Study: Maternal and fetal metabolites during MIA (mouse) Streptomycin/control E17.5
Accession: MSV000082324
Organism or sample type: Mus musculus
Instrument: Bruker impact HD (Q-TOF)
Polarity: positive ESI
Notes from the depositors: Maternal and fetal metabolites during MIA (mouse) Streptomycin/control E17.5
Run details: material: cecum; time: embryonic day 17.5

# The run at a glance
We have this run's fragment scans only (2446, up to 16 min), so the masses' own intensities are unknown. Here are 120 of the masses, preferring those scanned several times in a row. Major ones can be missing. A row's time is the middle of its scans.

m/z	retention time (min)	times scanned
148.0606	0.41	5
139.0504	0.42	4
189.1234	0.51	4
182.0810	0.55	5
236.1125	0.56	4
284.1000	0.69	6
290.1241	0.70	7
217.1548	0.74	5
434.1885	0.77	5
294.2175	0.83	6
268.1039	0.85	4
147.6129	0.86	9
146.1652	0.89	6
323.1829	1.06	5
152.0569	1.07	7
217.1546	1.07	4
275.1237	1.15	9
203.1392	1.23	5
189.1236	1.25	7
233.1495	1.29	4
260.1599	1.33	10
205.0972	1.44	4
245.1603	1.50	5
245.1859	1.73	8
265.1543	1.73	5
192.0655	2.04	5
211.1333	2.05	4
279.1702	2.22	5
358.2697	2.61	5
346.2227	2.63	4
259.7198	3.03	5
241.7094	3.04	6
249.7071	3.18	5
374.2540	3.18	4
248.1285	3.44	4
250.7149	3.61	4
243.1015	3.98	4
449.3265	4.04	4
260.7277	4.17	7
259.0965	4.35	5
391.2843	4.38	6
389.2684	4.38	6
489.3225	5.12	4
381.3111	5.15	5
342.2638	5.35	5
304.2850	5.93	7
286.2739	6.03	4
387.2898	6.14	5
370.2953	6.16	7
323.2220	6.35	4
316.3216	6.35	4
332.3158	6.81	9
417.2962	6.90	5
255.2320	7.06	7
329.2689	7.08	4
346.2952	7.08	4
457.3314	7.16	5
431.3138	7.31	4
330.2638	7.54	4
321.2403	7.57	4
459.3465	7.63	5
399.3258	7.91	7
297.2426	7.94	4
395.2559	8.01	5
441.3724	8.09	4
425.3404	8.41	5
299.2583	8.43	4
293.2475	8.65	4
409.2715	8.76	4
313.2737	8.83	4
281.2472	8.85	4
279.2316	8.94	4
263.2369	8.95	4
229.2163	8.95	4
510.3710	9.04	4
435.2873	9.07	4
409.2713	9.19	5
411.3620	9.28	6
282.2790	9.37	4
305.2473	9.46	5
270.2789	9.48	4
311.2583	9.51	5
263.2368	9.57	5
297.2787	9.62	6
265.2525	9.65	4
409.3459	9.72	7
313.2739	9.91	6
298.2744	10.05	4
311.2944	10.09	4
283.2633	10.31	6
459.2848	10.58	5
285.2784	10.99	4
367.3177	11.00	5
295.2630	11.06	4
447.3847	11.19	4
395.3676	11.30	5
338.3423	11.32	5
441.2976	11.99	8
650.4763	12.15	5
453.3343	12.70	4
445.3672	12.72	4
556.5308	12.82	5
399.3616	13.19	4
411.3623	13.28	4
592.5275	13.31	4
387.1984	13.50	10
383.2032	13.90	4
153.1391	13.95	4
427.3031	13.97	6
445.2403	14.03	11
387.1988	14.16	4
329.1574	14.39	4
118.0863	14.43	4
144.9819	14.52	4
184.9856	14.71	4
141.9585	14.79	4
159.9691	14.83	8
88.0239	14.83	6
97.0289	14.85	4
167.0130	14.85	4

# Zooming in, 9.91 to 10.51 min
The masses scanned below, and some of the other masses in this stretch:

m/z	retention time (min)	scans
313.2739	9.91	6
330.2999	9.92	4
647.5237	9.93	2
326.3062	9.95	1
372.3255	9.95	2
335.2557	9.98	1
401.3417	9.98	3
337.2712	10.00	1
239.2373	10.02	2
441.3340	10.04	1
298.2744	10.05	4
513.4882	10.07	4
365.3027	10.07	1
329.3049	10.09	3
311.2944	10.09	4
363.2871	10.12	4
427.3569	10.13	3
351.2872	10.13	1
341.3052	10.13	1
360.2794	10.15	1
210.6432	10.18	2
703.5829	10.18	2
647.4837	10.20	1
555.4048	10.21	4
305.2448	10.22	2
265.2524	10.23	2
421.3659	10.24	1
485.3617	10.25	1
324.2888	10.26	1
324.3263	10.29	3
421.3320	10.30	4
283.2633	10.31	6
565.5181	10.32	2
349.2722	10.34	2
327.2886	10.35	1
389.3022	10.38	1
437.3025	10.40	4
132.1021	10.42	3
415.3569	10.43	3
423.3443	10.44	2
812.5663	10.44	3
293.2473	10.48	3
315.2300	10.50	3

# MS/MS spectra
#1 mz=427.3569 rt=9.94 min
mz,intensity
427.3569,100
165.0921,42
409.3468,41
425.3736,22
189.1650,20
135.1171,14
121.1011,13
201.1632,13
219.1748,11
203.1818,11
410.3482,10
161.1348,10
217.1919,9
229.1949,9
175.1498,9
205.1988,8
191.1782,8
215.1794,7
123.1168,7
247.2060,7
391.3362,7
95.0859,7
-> Likely formula C29H46O2 ([M+H]+, ion C29H47O2+). A better scan would help confirm this. (p = 0.70).
Peaks: m/z 427.3569 C29H47O2+ precursor | m/z 409.3468 C29H45O+ (loss of H2O) | m/z 391.3362 C29H43+ (loss of 2 H2O) | m/z 247.2060 C17H27O+ | m/z 229.1949 C17H25+ | m/z 219.1748 C15H23O+ | m/z 215.1794 C16H23+ | m/z 201.1632 C15H21+ | m/z 165.0921 C10H13O2+ | m/z 135.1171 C10H15+ | m/z 123.1168 C9H15+ | m/z 121.1011 C9H13+ | m/z 95.0859 C7H11+

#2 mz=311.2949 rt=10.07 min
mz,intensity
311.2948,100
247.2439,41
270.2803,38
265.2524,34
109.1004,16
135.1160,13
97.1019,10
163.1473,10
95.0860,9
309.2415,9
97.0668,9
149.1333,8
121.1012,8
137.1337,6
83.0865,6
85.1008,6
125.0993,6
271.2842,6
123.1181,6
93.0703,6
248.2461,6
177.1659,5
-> Ion formula C20H39O2+; adduct and structure open. A better scan would help confirm this.

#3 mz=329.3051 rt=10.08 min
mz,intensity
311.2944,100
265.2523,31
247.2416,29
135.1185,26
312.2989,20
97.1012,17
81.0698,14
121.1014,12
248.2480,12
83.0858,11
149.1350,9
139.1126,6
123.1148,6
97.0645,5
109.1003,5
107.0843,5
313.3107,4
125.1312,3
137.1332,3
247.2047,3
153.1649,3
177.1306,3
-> Likely formula C20H40O3 ([M+H]+, ion C20H41O3+). (p = 0.96). Likely class: Fatty Acyls.
Candidates for C20H40O3 [M+H]+, with the chance of each: ethyl 12-hydroxyoctadecanoate, CCCCCCC(O)CCCCCCCCCCC(=O)OCC (9%) | ethyl 10-hydroxyoctadecanoate, CCCCCCCCC(O)CCCCCCCCC(=O)OCC (7%) | ethyl 9-hydroxyoctadecanoate, CCCCCCCCCC(O)CCCCCCCC(=O)OCC (6%) | not listed (78%)
Peaks: m/z 311.2944 C20H39O2+ (loss of H2O) | m/z 265.2523 C18H33O+ | m/z 247.2416 C18H31+ | m/z 139.1126 C9H15O+ | m/z 121.1014 C9H13+ | m/z 109.1003 C8H13+ | m/z 97.1012 C7H13+ | m/z 97.0645 C6H9O+ | m/z 83.0858 C6H11+ | m/z 81.0698 C6H9+

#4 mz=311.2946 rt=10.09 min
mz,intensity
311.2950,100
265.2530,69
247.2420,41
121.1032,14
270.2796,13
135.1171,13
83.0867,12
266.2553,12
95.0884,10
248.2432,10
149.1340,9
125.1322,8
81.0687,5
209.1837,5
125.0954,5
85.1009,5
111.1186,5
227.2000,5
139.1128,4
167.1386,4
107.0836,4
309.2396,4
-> Elutes with scan 3, and together they fit one molecule, C20H40O3, as [M+H]+ there and [M+H-H2O]+ here. The ion is then C20H39O2+.
Peaks: m/z 311.2950 C20H39O2+ precursor | m/z 265.2530 C18H33O+ (loss of C2H6O) | m/z 247.2420 C18H31+ | m/z 227.2000 C14H27O2+ (loss of C6H12) | m/z 135.1171 C10H15+ | m/z 125.1322 C9H17+ | m/z 125.0954 C8H13O+ | m/z 85.1009 C6H13+

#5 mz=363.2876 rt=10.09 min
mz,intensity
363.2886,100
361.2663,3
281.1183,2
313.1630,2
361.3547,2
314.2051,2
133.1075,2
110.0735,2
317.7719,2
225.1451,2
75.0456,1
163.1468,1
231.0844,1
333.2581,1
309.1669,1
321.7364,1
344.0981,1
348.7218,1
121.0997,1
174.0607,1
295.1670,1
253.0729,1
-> Ion formula C21H40NaO3+; adduct and structure open. Another ion of the same compound would help confirm this.

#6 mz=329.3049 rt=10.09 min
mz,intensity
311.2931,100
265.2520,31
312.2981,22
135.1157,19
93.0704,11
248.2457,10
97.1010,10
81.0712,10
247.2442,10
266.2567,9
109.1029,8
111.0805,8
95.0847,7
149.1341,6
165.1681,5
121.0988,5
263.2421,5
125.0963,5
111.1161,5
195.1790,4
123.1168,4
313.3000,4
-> Ion formula C20H41O3+; adduct and structure open. Another ion of the same compound would help confirm this.

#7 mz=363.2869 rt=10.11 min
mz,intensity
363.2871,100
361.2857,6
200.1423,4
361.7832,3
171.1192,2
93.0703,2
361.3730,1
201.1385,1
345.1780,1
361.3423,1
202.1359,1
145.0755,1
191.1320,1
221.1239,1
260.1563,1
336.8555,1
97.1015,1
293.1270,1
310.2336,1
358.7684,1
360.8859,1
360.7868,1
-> Ion formula C21H40NaO3+; adduct and structure open. Another ion of the same compound would help confirm this.

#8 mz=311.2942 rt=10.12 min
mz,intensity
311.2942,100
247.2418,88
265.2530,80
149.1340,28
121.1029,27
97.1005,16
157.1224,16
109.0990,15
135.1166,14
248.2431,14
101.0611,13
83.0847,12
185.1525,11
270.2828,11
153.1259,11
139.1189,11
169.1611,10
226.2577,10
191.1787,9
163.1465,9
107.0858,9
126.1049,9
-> Elutes with scan 3, and together they fit one molecule, C20H40O3, as [M+H]+ there and [M+H-H2O]+ here. The ion is then C20H39O2+.
Peaks: m/z 311.2942 C20H39O2+ precursor | m/z 265.2530 C18H33O+ (loss of C2H6O) | m/z 247.2418 C18H31+ | m/z 157.1224 C9H17O2+ | m/z 135.1166 C10H15+ | m/z 107.0858 C8H11+ | m/z 97.1005 C7H13+ | m/z 83.0847 C6H11+

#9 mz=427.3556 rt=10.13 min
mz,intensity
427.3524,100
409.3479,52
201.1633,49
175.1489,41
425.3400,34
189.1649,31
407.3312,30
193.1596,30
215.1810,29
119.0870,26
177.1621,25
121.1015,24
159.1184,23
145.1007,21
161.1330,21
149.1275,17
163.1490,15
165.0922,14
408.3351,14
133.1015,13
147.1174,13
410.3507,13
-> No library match. No confident formula. Low-mass fragments fit 161.1330 C12H17+, 147.1174 C11H15+, 145.1007 C11H13+, 133.1015 C10H13+, 121.1015 C9H13+.

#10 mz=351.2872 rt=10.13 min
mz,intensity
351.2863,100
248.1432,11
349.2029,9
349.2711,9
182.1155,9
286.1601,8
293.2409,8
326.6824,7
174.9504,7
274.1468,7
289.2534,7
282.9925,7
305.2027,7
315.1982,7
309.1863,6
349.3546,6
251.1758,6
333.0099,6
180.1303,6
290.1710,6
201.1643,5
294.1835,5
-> Elutes with scan 3, and the two masses fit one molecule, C20H40O3, as [M+H]+ there and [M+Na]+ here. That would make the ion C20H40NaO3+.

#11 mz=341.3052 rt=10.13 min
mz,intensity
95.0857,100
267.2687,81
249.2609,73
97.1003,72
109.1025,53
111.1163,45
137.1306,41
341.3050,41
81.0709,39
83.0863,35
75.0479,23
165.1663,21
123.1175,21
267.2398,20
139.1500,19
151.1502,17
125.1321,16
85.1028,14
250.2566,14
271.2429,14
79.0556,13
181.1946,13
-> Ion formula C21H41O3+; adduct and structure open. (p = 0.99).
Peaks: m/z 341.3050 C21H41O3+ precursor | m/z 271.2429 C20H31+ | m/z 267.2687 C18H35O+ (loss of C3H6O2) | m/z 181.1946 C13H25+ | m/z 125.1321 C9H17+ | m/z 123.1175 C9H15+ | m/z 111.1163 C8H15+ | m/z 97.1003 C7H13+ | m/z 95.0857 C7H11+ | m/z 83.0863 C6H11+ | m/z 81.0709 C6H9+

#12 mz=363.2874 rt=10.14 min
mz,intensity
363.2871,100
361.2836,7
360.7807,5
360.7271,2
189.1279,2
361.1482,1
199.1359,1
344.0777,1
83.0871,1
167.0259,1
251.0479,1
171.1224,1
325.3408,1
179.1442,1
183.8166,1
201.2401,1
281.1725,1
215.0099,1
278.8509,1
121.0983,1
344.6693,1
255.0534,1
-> Ion formula C21H40NaO3+; adduct and structure open. Another ion of the same compound would help confirm this.

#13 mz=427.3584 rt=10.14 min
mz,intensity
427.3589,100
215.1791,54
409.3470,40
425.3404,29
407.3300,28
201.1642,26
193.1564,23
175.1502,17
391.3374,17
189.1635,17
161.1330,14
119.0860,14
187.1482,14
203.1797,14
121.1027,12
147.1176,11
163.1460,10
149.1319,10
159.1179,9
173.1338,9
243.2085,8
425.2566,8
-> Likely formula C29H46O2 ([M+H]+, ion C29H47O2+). (p = 0.74).
Peaks: m/z 427.3589 C29H47O2+ precursor | m/z 409.3470 C29H45O+ (loss of H2O) | m/z 391.3374 C29H43+ (loss of 2 H2O) | m/z 215.1791 C16H23+ | m/z 203.1797 C15H23+ | m/z 201.1642 C15H21+ | m/z 189.1635 C14H21+ | m/z 187.1482 C14H19+ | m/z 161.1330 C12H17+ | m/z 149.1319 C11H17+ | m/z 147.1176 C11H15+ | m/z 119.0860 C9H11+

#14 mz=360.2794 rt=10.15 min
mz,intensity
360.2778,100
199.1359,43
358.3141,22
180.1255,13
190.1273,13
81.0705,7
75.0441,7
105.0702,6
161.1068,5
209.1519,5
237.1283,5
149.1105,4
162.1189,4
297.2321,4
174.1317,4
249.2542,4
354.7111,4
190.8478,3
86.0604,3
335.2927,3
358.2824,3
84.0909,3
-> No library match. No confident formula. Low-mass fragments fit 105.0702 C8H9+, 86.0604 C4H8NO+, 81.0705 C6H9+, 75.0441 C3H7O2+.

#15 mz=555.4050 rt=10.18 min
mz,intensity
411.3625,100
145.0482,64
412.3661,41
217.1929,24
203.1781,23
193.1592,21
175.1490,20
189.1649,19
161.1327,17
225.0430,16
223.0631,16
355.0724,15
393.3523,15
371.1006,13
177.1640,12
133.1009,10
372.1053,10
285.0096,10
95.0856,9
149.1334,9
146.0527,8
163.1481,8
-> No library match. No confident formula. Neutral losses: C6H10O5 to 393.3523. Low-mass fragments fit 163.1481 C12H19+, 161.1327 C12H17+, 133.1009 C10H13+, 95.0856 C7H11+.

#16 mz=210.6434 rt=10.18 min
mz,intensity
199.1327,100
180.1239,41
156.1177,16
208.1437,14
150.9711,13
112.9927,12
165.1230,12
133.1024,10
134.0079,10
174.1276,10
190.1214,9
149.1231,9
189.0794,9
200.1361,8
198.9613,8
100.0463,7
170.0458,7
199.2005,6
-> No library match. No confident formula.

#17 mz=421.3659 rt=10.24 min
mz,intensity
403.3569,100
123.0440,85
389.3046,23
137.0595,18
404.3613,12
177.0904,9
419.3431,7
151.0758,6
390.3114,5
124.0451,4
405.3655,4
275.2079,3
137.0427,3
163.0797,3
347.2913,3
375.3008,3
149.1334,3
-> Likely formula C27H48O3 ([M+H]+, ion C27H49O3+). (p = 0.91).
Peaks: m/z 403.3569 C27H47O2+ (loss of H2O) | m/z 177.0904 C11H13O2+ | m/z 151.0758 C9H11O2+ | m/z 137.0595 C8H9O2+ | m/z 123.0440 C7H7O2+

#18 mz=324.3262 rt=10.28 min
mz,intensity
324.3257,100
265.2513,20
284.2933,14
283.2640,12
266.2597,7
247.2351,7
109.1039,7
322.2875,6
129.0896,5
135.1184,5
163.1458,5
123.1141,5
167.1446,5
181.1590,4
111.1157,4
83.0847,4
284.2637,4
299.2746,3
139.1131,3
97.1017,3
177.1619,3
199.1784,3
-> Best ion formula, uncertain: C21H42NO+.

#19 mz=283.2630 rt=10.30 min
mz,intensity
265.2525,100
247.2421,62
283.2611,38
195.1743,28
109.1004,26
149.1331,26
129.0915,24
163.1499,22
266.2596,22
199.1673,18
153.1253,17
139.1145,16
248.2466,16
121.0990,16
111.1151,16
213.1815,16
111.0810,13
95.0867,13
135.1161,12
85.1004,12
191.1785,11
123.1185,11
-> Ion formula C18H35O2+; adduct and structure open. (p = 1.00).
Peaks: m/z 283.2611 C18H35O2+ precursor | m/z 265.2525 C18H33O+ (loss of H2O) | m/z 247.2421 C18H31+ (loss of 2 H2O) | m/z 195.1743 C13H23O+ (loss of C5H12O) | m/z 149.1331 C11H17+ | m/z 135.1161 C10H15+ | m/z 129.0915 C7H13O2+ | m/z 111.0810 C7H11O+ | m/z 109.1004 C8H13+ | m/z 85.1004 C6H13+

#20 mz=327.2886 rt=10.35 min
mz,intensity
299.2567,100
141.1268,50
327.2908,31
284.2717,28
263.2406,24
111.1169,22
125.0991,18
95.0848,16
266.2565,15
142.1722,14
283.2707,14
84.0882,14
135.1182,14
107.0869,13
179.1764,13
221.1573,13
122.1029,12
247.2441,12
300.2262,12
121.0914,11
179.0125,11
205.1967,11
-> Best ion formula, uncertain: C20H39O3+.

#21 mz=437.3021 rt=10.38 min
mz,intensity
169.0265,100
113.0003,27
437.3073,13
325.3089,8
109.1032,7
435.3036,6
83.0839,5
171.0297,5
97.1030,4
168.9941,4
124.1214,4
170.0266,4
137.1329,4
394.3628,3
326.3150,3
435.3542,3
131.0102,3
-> Best ion formula, uncertain: C22H46O6P+. (p = 0.59).
Candidates for C22H45O6P [M+H]+, with the chance of each: 2-[2-[(Z)-octadec-9-enoxy]ethoxy]ethyl dihydrogen phosphate, CCCCCCCCC=CCCCCCCCCOCCOCCOP(=O)(O)O (21%) | CCCCCCCCC=CCCCCCCCCOC(C(CO)OC)P(=O)(O)O (10%) | 2-(2-octadec-1-enoxyethoxy)ethyl dihydrogen phosphate, CCCCCCCCCCCCCCCCC=COCCOCCOP(=O)(O)O (9%) | CCCCCCCCC=CCCCCCCCCOCC(COP(=O)(O)O)OC (9%) | not listed (51%)
Peaks: m/z 437.3073 C22H46O6P+ precursor | m/z 169.0265 C4H10O5P+ | m/z 113.0003 CH6O4P+

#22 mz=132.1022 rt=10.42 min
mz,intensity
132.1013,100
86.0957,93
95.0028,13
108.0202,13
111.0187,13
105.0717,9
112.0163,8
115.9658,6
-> Likely formula C6H13NO2 ([M+H]+, ion C6H14NO2+). (p = 0.89). Likely class: Carboxylic acids and derivatives. A better scan would help confirm this.
Candidates for C6H13NO2 [M+H]+, with the chance of each: Leucine, CC(C)CC(N)C(=O)O (35%) | Isoleucine, CCC(C)C(N)C(=O)O (10%) | not listed (55%)
Peaks: m/z 132.1013 C6H14NO2+ precursor | m/z 86.0957 C5H12N+ (loss of CH2O2)

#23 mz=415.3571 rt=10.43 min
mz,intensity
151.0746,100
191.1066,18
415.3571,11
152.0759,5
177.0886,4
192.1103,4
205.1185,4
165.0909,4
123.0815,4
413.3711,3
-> Ion formula C28H47O2+; adduct and structure open. A better scan would help confirm this. (p = 0.91).
Candidates for C28H46O2 [M+H]+, with the chance of each: CC(=CCCC1(C)CCc2cc(O)c(C)c(C)c2O1)CCCC(C)CCCC(C)C (12%) | CC(C)=CCCC(C)CCCC(C)CCCC1(C)CCc2cc(O)c(C)c(C)c2O1 (10%) | CC(=CCCC(C)CCCC1(C)CCc2cc(O)c(C)c(C)c2O1)CCCC(C)C (9%) | CC(=CCCC(C)CCCC1(C)CCc2c(C)c(O)cc(C)c2O1)CCCC(C)C (5%) | CC(C)=CCCC(C)CCCC(C)CCCC1(C)CCc2c(C)c(O)cc(C)c2O1 (4%) | not listed (60%)
Peaks: m/z 415.3571 C28H47O2+ precursor | m/z 191.1066 C12H15O2+ | m/z 151.0746 C9H11O2+

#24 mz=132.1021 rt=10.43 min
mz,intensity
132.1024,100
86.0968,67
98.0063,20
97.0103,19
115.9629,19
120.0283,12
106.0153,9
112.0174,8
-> Likely formula C6H13NO2 ([M+H]+, ion C6H14NO2+).

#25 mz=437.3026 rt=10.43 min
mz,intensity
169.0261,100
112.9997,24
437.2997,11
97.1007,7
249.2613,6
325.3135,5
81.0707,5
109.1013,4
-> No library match. Tentative formulas, best first: C22H46O6P+ 0.45. Low-mass fragments fit 97.1007 C7H13+.

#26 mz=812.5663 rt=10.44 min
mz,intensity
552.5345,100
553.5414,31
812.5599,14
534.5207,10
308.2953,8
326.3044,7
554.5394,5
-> Likely formula C41H82NO12P ([M+H]+, ion C41H83NO12P+). (p = 0.83).
Peaks: m/z 812.5599 C41H83NO12P+ precursor | m/z 552.5345 C35H70NO3+ | m/z 326.3044 C20H40NO2+ | m/z 308.2953 C20H38NO+

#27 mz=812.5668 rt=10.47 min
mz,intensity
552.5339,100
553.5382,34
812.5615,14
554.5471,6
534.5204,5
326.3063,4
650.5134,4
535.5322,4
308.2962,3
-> Likely formula C41H82NO12P ([M+H]+, ion C41H83NO12P+). (p = 0.82).
Peaks: m/z 812.5615 C41H83NO12P+ precursor | m/z 650.5134 C35H73NO7P+ | m/z 552.5339 C35H70NO3+ | m/z 326.3063 C20H40NO2+

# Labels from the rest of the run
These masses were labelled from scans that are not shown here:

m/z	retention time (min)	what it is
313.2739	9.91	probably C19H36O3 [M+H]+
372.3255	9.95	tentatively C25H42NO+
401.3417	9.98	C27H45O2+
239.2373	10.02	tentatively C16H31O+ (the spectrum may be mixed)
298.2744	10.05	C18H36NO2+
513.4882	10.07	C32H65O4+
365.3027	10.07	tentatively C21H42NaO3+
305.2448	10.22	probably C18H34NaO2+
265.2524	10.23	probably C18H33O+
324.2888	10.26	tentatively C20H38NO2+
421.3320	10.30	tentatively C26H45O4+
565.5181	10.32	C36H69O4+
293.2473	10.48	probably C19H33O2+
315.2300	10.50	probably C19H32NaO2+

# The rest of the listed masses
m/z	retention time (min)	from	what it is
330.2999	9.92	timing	probably [M+NH4]+ of the molecule that gives 313.2739 (C19H36O3)
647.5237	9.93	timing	probably [2M+Na]+ of the molecule that gives 313.2739 (C19H36O3)
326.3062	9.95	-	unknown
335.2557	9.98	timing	probably [M+Na]+ of the molecule that gives 313.2739 (C19H36O3)
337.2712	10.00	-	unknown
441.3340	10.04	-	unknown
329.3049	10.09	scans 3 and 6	probably C20H40O3 [M+H]+
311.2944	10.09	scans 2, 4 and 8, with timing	probably [M+H-H2O]+ of the molecule that gives 329.3049 (C20H40O3)
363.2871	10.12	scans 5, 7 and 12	probably C21H40NaO3+
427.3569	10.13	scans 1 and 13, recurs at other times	probably C29H46O2 [M+H]+ (perhaps background, or a peak's tail)
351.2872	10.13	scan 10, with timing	probably [M+Na]+ of the molecule that gives 329.3049 (C20H40O3)
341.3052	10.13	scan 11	C21H41O3+
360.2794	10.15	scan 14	unknown
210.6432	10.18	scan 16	unknown
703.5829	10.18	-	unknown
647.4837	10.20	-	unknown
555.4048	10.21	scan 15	unknown
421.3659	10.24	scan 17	probably C27H48O3 [M+H]+
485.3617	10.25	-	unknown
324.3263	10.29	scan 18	tentatively C21H42NO+
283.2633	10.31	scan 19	C18H35O2+
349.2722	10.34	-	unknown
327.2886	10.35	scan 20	tentatively C20H39O3+
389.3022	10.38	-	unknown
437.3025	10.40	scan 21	tentatively C22H46O6P+
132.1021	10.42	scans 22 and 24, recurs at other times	probably C6H13NO2 [M+H]+ (perhaps background, or a peak's tail)
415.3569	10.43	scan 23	probably C28H47O2+
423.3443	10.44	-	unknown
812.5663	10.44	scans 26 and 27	probably C41H82NO12P [M+H]+

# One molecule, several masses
- At 9.91 min, 4 masses probably come from one molecule, C19H36O3: 313.2739 [M+H]+, 335.2557 [M+Na]+, 330.2999 [M+NH4]+ and 647.5237 [2M+Na]+.
- At 10.09 min, 3 masses probably come from one molecule, C20H40O3: 329.3049 [M+H]+, 351.2872 [M+Na]+ and 311.2944 [M+H-H2O]+.